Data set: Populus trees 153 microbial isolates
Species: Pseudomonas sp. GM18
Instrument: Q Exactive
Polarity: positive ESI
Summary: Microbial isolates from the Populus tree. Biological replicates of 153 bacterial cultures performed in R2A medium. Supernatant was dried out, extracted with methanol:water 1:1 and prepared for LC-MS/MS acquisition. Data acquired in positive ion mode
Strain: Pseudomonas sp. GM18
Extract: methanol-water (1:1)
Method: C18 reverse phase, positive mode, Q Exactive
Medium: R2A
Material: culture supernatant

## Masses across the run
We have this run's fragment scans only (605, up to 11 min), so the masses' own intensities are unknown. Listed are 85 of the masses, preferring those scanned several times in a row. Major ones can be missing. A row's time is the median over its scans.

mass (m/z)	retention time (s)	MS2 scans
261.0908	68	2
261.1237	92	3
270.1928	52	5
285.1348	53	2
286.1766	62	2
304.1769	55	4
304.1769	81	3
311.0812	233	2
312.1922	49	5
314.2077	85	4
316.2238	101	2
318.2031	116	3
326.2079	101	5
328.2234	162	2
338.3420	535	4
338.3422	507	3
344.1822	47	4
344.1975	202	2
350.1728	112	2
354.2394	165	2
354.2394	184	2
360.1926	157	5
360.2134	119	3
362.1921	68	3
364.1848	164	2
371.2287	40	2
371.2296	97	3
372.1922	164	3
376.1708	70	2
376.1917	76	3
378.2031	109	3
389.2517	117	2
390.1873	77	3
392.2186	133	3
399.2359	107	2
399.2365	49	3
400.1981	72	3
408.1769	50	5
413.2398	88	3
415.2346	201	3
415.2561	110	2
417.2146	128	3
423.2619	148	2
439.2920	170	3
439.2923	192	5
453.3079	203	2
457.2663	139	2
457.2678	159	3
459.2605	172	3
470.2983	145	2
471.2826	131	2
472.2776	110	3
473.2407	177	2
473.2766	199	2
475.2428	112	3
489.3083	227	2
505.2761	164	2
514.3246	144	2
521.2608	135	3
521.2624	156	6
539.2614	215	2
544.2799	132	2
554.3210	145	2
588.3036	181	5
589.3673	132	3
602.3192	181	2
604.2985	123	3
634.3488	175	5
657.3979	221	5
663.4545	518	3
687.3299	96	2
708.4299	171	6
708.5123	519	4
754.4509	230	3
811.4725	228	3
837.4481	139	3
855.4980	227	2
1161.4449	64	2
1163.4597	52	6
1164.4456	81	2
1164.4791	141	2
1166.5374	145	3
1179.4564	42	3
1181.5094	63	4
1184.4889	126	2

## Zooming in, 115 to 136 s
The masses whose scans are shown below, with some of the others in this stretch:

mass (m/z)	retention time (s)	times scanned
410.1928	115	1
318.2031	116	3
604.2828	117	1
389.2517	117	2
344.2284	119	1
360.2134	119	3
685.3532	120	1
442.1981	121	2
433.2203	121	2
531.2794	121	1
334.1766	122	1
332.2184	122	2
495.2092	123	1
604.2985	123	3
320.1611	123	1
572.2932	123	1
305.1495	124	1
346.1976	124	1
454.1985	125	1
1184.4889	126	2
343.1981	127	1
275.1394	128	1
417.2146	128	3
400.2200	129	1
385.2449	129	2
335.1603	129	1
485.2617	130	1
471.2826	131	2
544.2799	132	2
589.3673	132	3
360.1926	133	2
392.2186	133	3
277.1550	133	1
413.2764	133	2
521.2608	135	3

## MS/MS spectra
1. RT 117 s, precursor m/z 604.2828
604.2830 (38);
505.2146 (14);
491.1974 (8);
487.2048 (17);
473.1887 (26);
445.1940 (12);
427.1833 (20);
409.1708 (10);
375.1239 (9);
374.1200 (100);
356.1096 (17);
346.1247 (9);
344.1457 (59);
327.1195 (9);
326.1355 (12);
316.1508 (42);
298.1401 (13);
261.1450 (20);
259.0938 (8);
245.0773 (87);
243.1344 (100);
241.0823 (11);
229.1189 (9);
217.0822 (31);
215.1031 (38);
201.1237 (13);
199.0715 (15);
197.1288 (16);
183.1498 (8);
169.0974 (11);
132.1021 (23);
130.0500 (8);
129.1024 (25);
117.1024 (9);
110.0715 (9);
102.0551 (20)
Likely formula C25H41N5O12 ([M+H]+, ion C25H42N5O12+). Likely class: Carboxylic acids and derivatives.
Peak formulas, by exact mass:
  604.2830: C25H42N5O12+ precursor
  505.2146: C20H33N4O11+ (loss of C5H9NO)
  491.1974: C19H31N4O11+
  487.2048: C20H31N4O10+
  473.1887: C19H29N4O10+
  445.1940: C18H29N4O9+
  427.1833: C18H27N4O8+
  374.1200: C14H20N3O9+
  356.1096: C14H18N3O8+
  346.1247: C13H20N3O8+
  344.1457: C14H22N3O7+
  327.1195: C14H19N2O7+
  326.1355: C14H20N3O6+
  316.1508: C13H22N3O6+
  298.1401: C13H20N3O5+
  261.1450: C11H21N2O5+
  245.0773: C9H13N2O6+
  243.1344: C11H19N2O4+
  241.0823: C10H13N2O5+
  229.1189: C10H17N2O4+
  217.0822: C8H13N2O5+
  215.1031: C9H15N2O4+
  201.1237: C9H17N2O3+
  199.0715: C8H11N2O4+
  197.1288: C10H17N2O2+
  183.1498: C10H19N2O+
  169.0974: C8H13N2O2+
  132.1021: C6H14NO2+
  130.0500: C5H8NO3+
  117.1024: C5H13N2O+
  110.0715: C5H8N3+
  102.0551: C4H8NO2+

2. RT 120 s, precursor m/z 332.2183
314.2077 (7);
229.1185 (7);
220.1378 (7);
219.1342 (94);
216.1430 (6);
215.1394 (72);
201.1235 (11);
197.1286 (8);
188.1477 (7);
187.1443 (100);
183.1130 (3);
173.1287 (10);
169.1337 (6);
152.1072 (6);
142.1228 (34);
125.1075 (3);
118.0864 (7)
Likely formula C15H29N3O5 ([M+H]+, ion C15H30N3O5+). Likely class: Polypeptides.
Ranked candidates for C15H29N3O5 [M+H]+:
  Leu-Thr-Val, CC(C)CC(N)C(=O)NC(C(=O)NC(C(=O)O)C(C)C)C(C)O (0.18)
  Ile-Thr-Val, CCC(C)C(N)C(=O)NC(C(=O)NC(C(=O)O)C(C)C)C(C)O (0.09)
  none of these (0.73)
Peak formulas, by exact mass:
  314.2077: C15H28N3O4+ (loss of H2O)
  229.1185: C10H17N2O4+
  219.1342: C9H19N2O4+
  215.1394: C10H19N2O3+
  201.1235: C9H17N2O3+
  197.1286: C10H17N2O2+
  187.1443: C9H19N2O2+
  173.1287: C8H17N2O2+
  169.1337: C9H17N2O+
  152.1072: C9H14NO+
  142.1228: C8H16NO+
  118.0864: C5H12NO2+

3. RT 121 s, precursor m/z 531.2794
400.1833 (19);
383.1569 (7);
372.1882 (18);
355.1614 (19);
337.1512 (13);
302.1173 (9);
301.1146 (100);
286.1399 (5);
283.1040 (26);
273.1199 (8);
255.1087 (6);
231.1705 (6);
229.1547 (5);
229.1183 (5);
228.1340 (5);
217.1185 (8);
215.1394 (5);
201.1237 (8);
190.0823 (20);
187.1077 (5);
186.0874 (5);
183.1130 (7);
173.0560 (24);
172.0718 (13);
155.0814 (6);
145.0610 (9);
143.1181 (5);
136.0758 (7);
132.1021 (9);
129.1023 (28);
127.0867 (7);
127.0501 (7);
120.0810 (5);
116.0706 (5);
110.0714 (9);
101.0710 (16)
Likely formula C22H38N6O9 ([M+H]+, ion C22H39N6O9+).
Peak formulas, by exact mass:
  400.1833: C16H26N5O7+
  383.1569: C16H23N4O7+
  372.1882: C15H26N5O6+
  355.1614: C15H23N4O6+
  337.1512: C15H21N4O5+
  301.1146: C11H17N4O6+
  286.1399: C12H20N3O5+
  283.1040: C11H15N4O5+
  273.1199: C10H17N4O5+
  231.1705: C11H23N2O3+
  229.1547: C11H21N2O3+
  229.1183: C10H17N2O4+
  228.1340: C10H18N3O3+
  217.1185: C9H17N2O4+
  215.1394: C10H19N2O3+
  201.1237: C9H17N2O3+
  190.0823: C6H12N3O4+
  187.1077: C8H15N2O3+
  186.0874: C7H12N3O3+
  183.1130: C9H15N2O2+
  173.0560: C6H9N2O4+
  172.0718: C6H10N3O3+
  155.0814: C7H11N2O2+
  145.0610: C5H9N2O3+
  143.1181: C7H15N2O+
  136.0758: C8H10NO+
  132.1021: C6H14NO2+
  127.0867: C6H11N2O+
  127.0501: C5H7N2O2+
  120.0810: C8H10N+
  116.0706: C5H10NO2+
  110.0714: C5H8N3+
  101.0710: C4H9N2O+

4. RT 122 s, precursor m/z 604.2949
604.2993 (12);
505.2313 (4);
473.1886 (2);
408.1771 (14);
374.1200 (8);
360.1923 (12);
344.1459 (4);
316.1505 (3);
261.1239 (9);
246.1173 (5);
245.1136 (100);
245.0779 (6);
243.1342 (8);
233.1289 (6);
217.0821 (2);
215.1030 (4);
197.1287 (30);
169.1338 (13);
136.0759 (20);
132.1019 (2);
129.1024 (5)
Likely formula C29H41N5O9 ([M+H]+, ion C29H42N5O9+). Likely class: Polypeptides.
Ranked candidates for C29H41N5O9 [M+H]+:
  CC(C)C(N)C(=O)N1CCCC1C(=O)NC(Cc1ccc(O)cc1)C(=O)N1CCCC1C(=O)NC(CCC(=O)O)C(=O)O (in silico) (0.22)
  none of these (0.78)
Peak formulas, by exact mass:
  604.2993: C29H42N5O9+ precursor
  408.1771: C19H26N3O7+
  374.1200: C14H20N3O9+
  360.1923: C19H26N3O4+
  344.1459: C14H22N3O7+
  261.1239: C14H17N2O3+
  245.1136: C10H17N2O5+
  245.0779: C9H13N2O6+
  243.1342: C11H19N2O4+
  233.1289: C13H17N2O2+
  215.1030: C9H15N2O4+
  197.1287: C10H17N2O2+
  169.1338: C9H17N2O+
  136.0759: C8H10NO+

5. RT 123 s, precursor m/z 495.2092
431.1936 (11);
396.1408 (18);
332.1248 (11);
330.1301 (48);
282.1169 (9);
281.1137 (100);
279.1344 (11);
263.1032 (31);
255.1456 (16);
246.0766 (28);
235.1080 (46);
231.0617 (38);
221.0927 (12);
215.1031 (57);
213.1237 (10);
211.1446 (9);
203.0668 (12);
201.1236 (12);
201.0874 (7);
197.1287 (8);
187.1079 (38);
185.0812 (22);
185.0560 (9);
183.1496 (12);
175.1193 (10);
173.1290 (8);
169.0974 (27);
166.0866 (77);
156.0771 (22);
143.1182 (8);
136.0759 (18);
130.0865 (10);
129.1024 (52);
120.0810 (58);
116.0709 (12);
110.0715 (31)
Likely formula C22H30N4O9 ([M+H]+, ion C22H31N4O9+). Likely class: Polypeptides.
Ranked candidates for C22H30N4O9 [M+H]+:
  CC(C)C(N)C(=O)NC(CC(=O)O)C(=O)NC(CC(=O)O)C(=O)NC(Cc1ccccc1)C(=O)O (in silico) (0.16)
  none of these (0.84)
Peak formulas, by exact mass:
  431.1936: C21H27N4O6+ (loss of CH2O2 + H2O)
  396.1408: C17H22N3O8+ (loss of C5H9NO)
  332.1248: C16H18N3O5+
  330.1301: C13H20N3O7+
  281.1137: C13H17N2O5+
  279.1344: C14H19N2O4+
  263.1032: C13H15N2O4+
  255.1456: C11H19N4O3+
  246.0766: C13H12NO4+
  235.1080: C12H15N2O3+
  231.0617: C8H11N2O6+
  221.0927: C11H13N2O3+
  215.1031: C9H15N2O4+
  213.1237: C10H17N2O3+
  211.1446: C11H19N2O2+
  203.0668: C7H11N2O5+
  201.1236: C9H17N2O3+
  201.0874: C8H13N2O4+
  197.1287: C10H17N2O2+
  187.1079: C8H15N2O3+
  185.0812: C9H13O4+
  185.0560: C7H9N2O4+
  183.1496: C10H19N2O+
  175.1193: C6H15N4O2+
  173.1290: C8H17N2O2+
  169.0974: C8H13N2O2+
  166.0866: C9H12NO2+
  156.0771: C6H10N3O2+
  143.1182: C7H15N2O+
  136.0759: C8H10NO+
  130.0865: C6H12NO2+
  120.0810: C8H10N+
  116.0709: C5H10NO2+
  110.0715: C5H8N3+

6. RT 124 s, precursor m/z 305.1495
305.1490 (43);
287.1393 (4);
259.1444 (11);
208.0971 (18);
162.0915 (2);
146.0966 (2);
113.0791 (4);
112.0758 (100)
Likely formula C16H20N2O4 ([M+H]+, ion C16H21N2O4+). Likely class: Carboxylic acids and derivatives.
Ranked candidates for C16H20N2O4 [M+H]+:
  CC(=O)N1CCCC1C(=O)NC(Cc1ccccc1)C(=O)O (0.23)
  CC(=O)NC(Cc1ccccc1)C(=O)N1CCCC1C(=O)O (0.04)
  none of these (0.73)
Peak formulas, by exact mass:
  305.1490: C16H21N2O4+ precursor
  287.1393: C16H19N2O3+ (loss of H2O)
  259.1444: C15H19N2O2+ (loss of CH2O2)
  208.0971: C11H14NO3+ (loss of C5H7NO)
  112.0758: C6H10NO+

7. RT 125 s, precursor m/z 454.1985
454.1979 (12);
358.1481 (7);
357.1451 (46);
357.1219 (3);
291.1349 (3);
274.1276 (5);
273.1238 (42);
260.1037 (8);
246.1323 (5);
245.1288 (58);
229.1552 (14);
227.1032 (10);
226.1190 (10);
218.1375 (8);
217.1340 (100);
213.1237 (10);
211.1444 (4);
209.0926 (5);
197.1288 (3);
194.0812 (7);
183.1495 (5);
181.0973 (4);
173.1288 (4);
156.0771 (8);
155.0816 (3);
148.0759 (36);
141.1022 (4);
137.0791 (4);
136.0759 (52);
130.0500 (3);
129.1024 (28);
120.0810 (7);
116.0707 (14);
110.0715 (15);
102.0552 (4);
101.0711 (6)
Likely formula C24H27N3O6 ([M+H]+, ion C24H28N3O6+). Likely class: Carboxylic acids and derivatives.
Peak formulas, by exact mass:
  454.1979: C24H28N3O6+ precursor
  357.1451: C19H21N2O5+ (loss of C5H7NO)
  273.1238: C15H17N2O3+
  260.1037: C13H14N3O3+
  245.1288: C14H17N2O2+
  229.1552: C11H21N2O3+
  227.1032: C10H15N2O4+
  226.1190: C10H16N3O3+
  217.1340: C13H17N2O+
  213.1237: C10H17N2O3+
  209.0926: C10H13N2O3+
  194.0812: C10H12NO3+
  183.1495: C10H19N2O+
  173.1288: C8H17N2O2+
  156.0771: C6H10N3O2+
  148.0759: C9H10NO+
  136.0759: C8H10NO+
  120.0810: C8H10N+
  116.0707: C5H10NO2+
  110.0715: C5H8N3+
  101.0711: C4H9N2O+

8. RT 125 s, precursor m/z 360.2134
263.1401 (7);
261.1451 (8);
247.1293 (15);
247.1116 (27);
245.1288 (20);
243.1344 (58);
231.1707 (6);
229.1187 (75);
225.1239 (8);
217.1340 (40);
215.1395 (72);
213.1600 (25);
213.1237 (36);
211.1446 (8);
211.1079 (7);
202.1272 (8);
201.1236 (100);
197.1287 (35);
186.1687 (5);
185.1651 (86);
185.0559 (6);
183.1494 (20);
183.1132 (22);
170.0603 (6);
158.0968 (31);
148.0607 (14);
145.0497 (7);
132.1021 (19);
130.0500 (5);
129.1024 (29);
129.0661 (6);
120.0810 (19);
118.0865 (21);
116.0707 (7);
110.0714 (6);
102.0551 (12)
Likely formula C16H29N3O6 ([M+H]+, ion C16H30N3O6+).
Peak formulas, by exact mass:
  263.1401: C14H19N2O3+
  261.1451: C11H21N2O5+ (loss of C5H9NO)
  247.1293: C10H19N2O5+
  245.1288: C14H17N2O2+
  243.1344: C11H19N2O4+
  231.1707: C11H23N2O3+
  229.1187: C10H17N2O4+
  225.1239: C11H17N2O3+
  217.1340: C13H17N2O+
  215.1395: C10H19N2O3+
  213.1600: C11H21N2O2+
  213.1237: C10H17N2O3+
  211.1446: C11H19N2O2+
  211.1079: C10H15N2O3+
  201.1236: C9H17N2O3+
  197.1287: C10H17N2O2+
  185.1651: C10H21N2O+
  185.0559: C7H9N2O4+
  183.1494: C10H19N2O+
  183.1132: C9H15N2O2+
  170.0603: C11H8NO+
  158.0968: C11H12N+
  148.0607: C5H10NO4+
  145.0497: C6H9O4+
  132.1021: C6H14NO2+
  130.0500: C5H8NO3+
  129.0661: C5H9N2O2+
  120.0810: C8H10N+
  118.0865: C5H12NO2+
  116.0707: C5H10NO2+
  110.0714: C5H8N3+
  102.0551: C4H8NO2+

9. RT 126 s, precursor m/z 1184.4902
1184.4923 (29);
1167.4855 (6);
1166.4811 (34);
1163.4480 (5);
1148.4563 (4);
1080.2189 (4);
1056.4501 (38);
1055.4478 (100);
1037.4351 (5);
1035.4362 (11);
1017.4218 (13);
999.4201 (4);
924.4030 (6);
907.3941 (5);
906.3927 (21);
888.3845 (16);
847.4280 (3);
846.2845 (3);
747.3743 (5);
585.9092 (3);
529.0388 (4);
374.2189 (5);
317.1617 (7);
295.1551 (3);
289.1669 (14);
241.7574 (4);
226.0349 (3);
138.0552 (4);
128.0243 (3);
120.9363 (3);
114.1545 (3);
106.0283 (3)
Mass differences fit H2O to 1166.4811, C5H7NO3 to 1055.4478. Formula: undetermined. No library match.

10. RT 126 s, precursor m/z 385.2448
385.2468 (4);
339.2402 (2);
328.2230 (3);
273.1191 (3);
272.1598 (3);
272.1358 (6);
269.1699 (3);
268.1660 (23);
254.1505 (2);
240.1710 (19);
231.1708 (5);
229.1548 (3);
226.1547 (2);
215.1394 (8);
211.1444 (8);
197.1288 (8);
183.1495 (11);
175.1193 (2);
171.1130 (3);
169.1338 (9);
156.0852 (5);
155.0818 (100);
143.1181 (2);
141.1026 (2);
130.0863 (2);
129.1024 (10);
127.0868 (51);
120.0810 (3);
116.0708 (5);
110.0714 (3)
Likely formula C18H32N4O5 ([M+H]+, ion C18H33N4O5+). Likely class: Polypeptides.
Peak formulas, by exact mass:
  385.2468: C18H33N4O5+ precursor
  268.1660: C13H22N3O3+
  240.1710: C12H22N3O2+
  231.1708: C11H23N2O3+
  215.1394: C10H19N2O3+
  211.1444: C11H19N2O2+
  197.1288: C10H17N2O2+
  183.1495: C10H19N2O+
  169.1338: C9H17N2O+
  155.0818: C7H11N2O2+
  127.0868: C6H11N2O+
  116.0708: C5H10NO2+

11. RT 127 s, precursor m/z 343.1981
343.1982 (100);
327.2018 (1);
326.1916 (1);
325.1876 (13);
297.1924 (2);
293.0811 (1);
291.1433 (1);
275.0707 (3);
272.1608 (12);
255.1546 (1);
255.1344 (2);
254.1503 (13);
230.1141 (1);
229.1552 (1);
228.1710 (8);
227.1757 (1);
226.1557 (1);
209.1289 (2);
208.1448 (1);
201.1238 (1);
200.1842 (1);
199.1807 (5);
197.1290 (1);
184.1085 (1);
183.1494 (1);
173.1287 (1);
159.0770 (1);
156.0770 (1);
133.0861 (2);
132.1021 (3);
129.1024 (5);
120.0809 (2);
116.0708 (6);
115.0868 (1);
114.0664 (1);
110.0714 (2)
Best ion formula, uncertain: C15H27N4O5+.
Peak formulas, by exact mass:
  343.1982: C15H27N4O5+ precursor
  325.1876: C15H25N4O4+ (loss of H2O)
  297.1924: C14H25N4O3+ (loss of CH2O2)
  272.1608: C12H22N3O4+ (loss of C3H5NO)
  255.1344: C12H19N2O4+ (loss of C3H8N2O)
  254.1503: C12H20N3O3+ (loss of C3H7NO2)
  230.1141: C9H16N3O4+
  229.1552: C11H21N2O3+
  228.1710: C11H22N3O2+
  227.1757: C12H23N2O2+
  226.1557: C11H20N3O2+
  209.1289: C11H17N2O2+
  208.1448: C11H18N3O+
  201.1238: C9H17N2O3+
  199.1807: C11H23N2O+
  197.1290: C10H17N2O2+
  184.1085: C8H14N3O2+
  183.1494: C10H19N2O+
  173.1287: C8H17N2O2+
  159.0770: C6H11N2O3+
  156.0770: C6H10N3O2+
  133.0861: C6H13O3+
  132.1021: C6H14NO2+
  120.0809: C8H10N+
  116.0708: C5H10NO2+
  115.0868: C5H11N2O+
  114.0664: C4H8N3O+
  110.0714: C5H8N3+

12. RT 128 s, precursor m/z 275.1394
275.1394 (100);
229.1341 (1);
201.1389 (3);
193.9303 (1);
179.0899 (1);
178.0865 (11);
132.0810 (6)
Likely formula C15H18N2O3 ([M+H]+, ion C15H19N2O3+).
Ranked candidates for C15H18N2O3 [M+H]+:
  O=C(O)C1Cc2ccccc2CN1C(=O)C1CCCN1 (0.16)
  O=C(O)C1c2ccccc2CCN1C(=O)C1CCCN1 (0.05)
  O=C(O)C1CCCN1C(=O)C1Cc2ccccc2CN1 (0.03)
  none of these (0.76)
Peak formulas, by exact mass:
  275.1394: C15H19N2O3+ precursor
  229.1341: C14H17N2O+ (loss of CH2O2)
  201.1389: C13H17N2+ (loss of C2H2O3)
  178.0865: C10H12NO2+ (loss of C5H7NO)
  132.0810: C9H10N+

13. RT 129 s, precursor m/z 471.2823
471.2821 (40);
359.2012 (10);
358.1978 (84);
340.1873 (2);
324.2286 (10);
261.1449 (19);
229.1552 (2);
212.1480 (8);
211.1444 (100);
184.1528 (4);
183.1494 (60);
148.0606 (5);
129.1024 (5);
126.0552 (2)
Likely formula C22H38N4O7 ([M+H]+, ion C22H39N4O7+). Likely class: Polypeptides.
Peak formulas, by exact mass:
  471.2821: C22H39N4O7+ precursor
  358.1978: C16H28N3O6+
  324.2286: C17H30N3O3+
  261.1449: C11H21N2O5+
  211.1444: C11H19N2O2+
  183.1494: C10H19N2O+
  148.0606: C5H10NO4+

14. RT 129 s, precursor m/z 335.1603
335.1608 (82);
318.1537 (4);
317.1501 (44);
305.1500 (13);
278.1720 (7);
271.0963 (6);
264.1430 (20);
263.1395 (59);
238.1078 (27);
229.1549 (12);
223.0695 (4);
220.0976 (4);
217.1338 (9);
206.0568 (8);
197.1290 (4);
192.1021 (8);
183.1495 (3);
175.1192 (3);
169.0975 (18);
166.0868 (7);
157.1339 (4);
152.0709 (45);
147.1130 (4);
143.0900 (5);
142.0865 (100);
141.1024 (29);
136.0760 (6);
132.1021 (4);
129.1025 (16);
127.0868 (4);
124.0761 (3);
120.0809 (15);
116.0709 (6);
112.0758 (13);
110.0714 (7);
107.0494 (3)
Likely formula C17H22N2O5 ([M+H]+, ion C17H23N2O5+). Likely class: Carboxylic acids and derivatives.
Peak formulas, by exact mass:
  335.1608: C17H23N2O5+ precursor
  317.1501: C17H21N2O4+ (loss of H2O)
  305.1500: C16H21N2O4+ (loss of CH2O)
  271.0963: C16H15O4+
  263.1395: C14H19N2O3+ (loss of C3H4O2)
  238.1078: C12H16NO4+ (loss of C5H7NO)
  217.1338: C13H17N2O+
  192.1021: C11H14NO2+
  169.0975: C8H13N2O2+
  166.0868: C9H12NO2+
  152.0709: C8H10NO2+
  147.1130: C6H15N2O2+
  142.0865: C7H12NO2+
  141.1024: C7H13N2O+
  136.0760: C8H10NO+
  132.1021: C6H14NO2+
  127.0868: C6H11N2O+
  120.0809: C8H10N+
  116.0709: C5H10NO2+
  112.0758: C6H10NO+

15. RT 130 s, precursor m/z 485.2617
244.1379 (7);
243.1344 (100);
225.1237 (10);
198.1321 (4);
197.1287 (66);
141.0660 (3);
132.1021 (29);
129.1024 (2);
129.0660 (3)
Composition C22H37N4O8+; not identified further.
Peak formulas, by exact mass:
  243.1344: C11H19N2O4+
  225.1237: C11H17N2O3+
  197.1287: C10H17N2O2+
  132.1021: C6H14NO2+

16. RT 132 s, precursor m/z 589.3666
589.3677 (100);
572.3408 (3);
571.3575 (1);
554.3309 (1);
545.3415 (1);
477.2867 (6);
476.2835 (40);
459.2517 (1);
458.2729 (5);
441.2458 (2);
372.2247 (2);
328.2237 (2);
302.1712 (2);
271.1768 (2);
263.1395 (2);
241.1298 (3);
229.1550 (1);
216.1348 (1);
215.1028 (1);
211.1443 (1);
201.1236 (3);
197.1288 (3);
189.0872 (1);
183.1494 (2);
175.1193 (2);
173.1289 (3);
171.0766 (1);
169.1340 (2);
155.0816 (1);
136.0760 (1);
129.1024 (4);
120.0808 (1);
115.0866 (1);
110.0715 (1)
Likely formula C25H48N8O8 ([M+H]+, ion C25H49N8O8+).
Peak formulas, by exact mass:
  589.3677: C25H49N8O8+ precursor
  572.3408: C25H46N7O8+ (loss of NH3)
  476.2835: C19H38N7O7+
  458.2729: C19H36N7O6+
  372.2247: C16H30N5O5+
  328.2237: C16H30N3O4+
  271.1768: C12H23N4O3+
  263.1395: C14H19N2O3+
  241.1298: C10H17N4O3+
  201.1236: C9H17N2O3+
  197.1288: C10H17N2O2+
  183.1494: C10H19N2O+
  175.1193: C6H15N4O2+
  173.1289: C8H17N2O2+
  169.1340: C9H17N2O+

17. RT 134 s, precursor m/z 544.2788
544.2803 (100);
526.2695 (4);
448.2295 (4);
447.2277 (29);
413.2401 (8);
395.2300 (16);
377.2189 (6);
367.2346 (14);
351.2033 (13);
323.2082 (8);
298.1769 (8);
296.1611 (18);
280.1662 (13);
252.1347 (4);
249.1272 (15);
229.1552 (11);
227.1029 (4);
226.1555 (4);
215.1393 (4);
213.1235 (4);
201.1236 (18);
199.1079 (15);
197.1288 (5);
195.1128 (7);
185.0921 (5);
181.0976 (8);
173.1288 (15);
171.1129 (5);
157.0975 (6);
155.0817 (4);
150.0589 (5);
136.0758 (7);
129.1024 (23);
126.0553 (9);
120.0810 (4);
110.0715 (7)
Likely formula C24H41N5O7S ([M+H]+, ion C24H42N5O7S+). Likely class: Polypeptides.
Ranked candidates for C24H41N5O7S [M+H]+:
  CSCCC(NC(=O)C(NC(=O)C(NC(=O)C1CCCN1C(=O)C1CCCN1)C(C)O)C(C)C)C(=O)O (in silico) (0.17)
  none of these (0.83)
Peak formulas, by exact mass:
  544.2803: C24H42N5O7S+ precursor
  526.2695: C24H40N5O6S+ (loss of H2O)
  447.2277: C19H35N4O6S+ (loss of C5H7NO)
  413.2401: C19H33N4O6+
  395.2300: C19H31N4O5+
  377.2189: C19H29N4O4+
  367.2346: C18H31N4O4+
  351.2033: C17H27N4O4+
  323.2082: C16H27N4O3+
  298.1769: C14H24N3O4+
  296.1611: C14H22N3O4+
  280.1662: C14H22N3O3+
  252.1347: C12H18N3O3+
  229.1552: C11H21N2O3+
  227.1029: C10H15N2O4+
  226.1555: C11H20N3O2+
  215.1393: C10H19N2O3+
  213.1235: C10H17N2O3+
  201.1236: C9H17N2O3+
  199.1079: C9H15N2O3+
  197.1288: C10H17N2O2+
  195.1128: C10H15N2O2+
  185.0921: C8H13N2O3+
  181.0976: C9H13N2O2+
  173.1288: C8H17N2O2+
  171.1129: C8H15N2O2+
  157.0975: C7H13N2O2+
  155.0817: C7H11N2O2+
  150.0589: C5H12NO2S+
  136.0758: C8H10NO+
  126.0553: C6H8NO2+
  120.0810: C8H10N+
  110.0715: C5H8N3+

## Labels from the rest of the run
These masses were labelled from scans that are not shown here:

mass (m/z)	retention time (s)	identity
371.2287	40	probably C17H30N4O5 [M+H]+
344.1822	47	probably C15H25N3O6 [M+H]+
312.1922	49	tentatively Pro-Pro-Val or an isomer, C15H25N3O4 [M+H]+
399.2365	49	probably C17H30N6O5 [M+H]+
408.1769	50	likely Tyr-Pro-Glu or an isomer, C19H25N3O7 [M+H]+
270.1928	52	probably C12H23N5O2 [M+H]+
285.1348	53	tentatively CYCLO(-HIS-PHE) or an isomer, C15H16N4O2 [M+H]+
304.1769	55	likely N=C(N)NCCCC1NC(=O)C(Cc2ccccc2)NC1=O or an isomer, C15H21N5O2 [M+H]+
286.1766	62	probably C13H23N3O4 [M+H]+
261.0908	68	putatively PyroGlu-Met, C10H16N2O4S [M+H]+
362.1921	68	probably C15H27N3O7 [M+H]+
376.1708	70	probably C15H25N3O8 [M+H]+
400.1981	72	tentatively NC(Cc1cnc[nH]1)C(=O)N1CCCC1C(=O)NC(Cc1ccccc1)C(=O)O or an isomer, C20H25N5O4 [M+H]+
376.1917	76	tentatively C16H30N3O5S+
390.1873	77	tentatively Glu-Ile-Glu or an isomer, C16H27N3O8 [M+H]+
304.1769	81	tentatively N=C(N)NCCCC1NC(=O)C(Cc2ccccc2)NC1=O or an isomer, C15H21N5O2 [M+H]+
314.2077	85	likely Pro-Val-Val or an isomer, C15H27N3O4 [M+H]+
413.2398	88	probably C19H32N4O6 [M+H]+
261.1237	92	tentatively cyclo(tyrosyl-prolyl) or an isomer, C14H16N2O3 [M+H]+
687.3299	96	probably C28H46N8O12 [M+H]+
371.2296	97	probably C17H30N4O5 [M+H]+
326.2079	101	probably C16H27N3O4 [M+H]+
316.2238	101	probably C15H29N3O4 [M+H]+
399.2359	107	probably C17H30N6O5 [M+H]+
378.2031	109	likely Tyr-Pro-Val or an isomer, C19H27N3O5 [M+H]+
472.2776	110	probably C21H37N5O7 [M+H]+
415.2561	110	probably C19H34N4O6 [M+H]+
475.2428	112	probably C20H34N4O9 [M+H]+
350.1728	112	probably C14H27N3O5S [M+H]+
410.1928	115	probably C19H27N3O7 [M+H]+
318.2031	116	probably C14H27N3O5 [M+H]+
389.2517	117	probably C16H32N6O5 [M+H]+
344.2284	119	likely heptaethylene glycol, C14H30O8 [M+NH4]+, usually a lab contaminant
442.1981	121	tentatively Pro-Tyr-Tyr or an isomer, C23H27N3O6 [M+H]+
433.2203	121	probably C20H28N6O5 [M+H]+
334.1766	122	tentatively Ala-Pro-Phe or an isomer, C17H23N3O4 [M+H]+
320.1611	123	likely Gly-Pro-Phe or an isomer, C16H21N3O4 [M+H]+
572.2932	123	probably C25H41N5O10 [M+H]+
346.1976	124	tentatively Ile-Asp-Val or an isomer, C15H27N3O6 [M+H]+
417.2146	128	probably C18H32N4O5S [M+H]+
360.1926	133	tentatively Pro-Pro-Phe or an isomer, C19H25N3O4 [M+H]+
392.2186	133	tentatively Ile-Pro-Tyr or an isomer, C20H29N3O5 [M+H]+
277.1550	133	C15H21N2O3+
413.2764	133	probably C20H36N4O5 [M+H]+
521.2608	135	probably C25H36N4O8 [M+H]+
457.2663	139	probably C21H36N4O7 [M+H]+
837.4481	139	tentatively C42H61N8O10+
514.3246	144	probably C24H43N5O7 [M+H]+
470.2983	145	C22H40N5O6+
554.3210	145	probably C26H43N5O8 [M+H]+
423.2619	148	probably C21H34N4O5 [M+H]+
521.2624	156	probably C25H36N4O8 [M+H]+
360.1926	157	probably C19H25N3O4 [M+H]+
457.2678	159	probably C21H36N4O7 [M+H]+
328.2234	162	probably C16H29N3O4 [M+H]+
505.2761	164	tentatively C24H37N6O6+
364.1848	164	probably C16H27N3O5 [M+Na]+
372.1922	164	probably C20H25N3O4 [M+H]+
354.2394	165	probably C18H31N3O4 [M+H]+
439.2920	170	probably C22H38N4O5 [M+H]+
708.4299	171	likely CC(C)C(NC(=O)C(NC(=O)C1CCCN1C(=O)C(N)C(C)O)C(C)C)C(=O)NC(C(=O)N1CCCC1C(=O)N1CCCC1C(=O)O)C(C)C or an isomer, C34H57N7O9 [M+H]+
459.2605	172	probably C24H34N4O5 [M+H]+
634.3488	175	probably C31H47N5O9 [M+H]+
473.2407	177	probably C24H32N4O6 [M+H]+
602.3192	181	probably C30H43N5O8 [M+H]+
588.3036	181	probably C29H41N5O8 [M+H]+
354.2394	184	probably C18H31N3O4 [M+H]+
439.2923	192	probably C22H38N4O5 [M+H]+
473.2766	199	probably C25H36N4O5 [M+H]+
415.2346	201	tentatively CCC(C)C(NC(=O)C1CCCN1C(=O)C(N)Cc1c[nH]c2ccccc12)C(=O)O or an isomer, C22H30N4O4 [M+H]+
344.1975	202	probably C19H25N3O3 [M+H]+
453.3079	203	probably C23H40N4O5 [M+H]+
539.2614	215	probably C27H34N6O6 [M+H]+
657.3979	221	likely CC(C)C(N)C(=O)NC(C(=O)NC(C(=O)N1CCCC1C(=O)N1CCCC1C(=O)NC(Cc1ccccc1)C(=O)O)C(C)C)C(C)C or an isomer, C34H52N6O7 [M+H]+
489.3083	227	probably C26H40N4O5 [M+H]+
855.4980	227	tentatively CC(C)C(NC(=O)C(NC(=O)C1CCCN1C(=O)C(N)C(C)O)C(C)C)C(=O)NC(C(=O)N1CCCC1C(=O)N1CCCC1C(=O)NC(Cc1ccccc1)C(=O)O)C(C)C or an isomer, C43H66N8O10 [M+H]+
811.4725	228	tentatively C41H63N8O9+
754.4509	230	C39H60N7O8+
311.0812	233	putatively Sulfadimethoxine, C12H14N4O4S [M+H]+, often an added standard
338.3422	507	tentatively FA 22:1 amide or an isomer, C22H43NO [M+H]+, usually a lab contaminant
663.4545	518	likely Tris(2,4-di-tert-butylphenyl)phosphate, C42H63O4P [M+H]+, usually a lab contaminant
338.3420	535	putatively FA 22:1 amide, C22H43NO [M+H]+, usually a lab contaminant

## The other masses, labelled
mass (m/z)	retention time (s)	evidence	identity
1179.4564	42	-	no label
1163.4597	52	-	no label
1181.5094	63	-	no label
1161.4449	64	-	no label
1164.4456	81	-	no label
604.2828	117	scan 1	probably C25H41N5O12 [M+H]+
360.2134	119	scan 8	probably C16H29N3O6 [M+H]+
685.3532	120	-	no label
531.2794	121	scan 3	probably C22H38N6O9 [M+H]+
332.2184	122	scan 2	probably C15H29N3O5 [M+H]+
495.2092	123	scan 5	probably C22H30N4O9 [M+H]+
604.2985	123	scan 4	probably C29H41N5O9 [M+H]+
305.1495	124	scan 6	probably C16H20N2O4 [M+H]+
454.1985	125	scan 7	probably C24H27N3O6 [M+H]+
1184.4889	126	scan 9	no label
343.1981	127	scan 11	tentatively C15H27N4O5+
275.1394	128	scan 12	probably C15H18N2O3 [M+H]+
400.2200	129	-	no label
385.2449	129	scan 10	probably C18H32N4O5 [M+H]+
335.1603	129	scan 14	probably C17H22N2O5 [M+H]+
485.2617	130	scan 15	C22H37N4O8+
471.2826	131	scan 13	probably C22H38N4O7 [M+H]+
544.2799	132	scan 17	probably C24H41N5O7S [M+H]+
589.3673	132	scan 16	probably C25H48N8O8 [M+H]+
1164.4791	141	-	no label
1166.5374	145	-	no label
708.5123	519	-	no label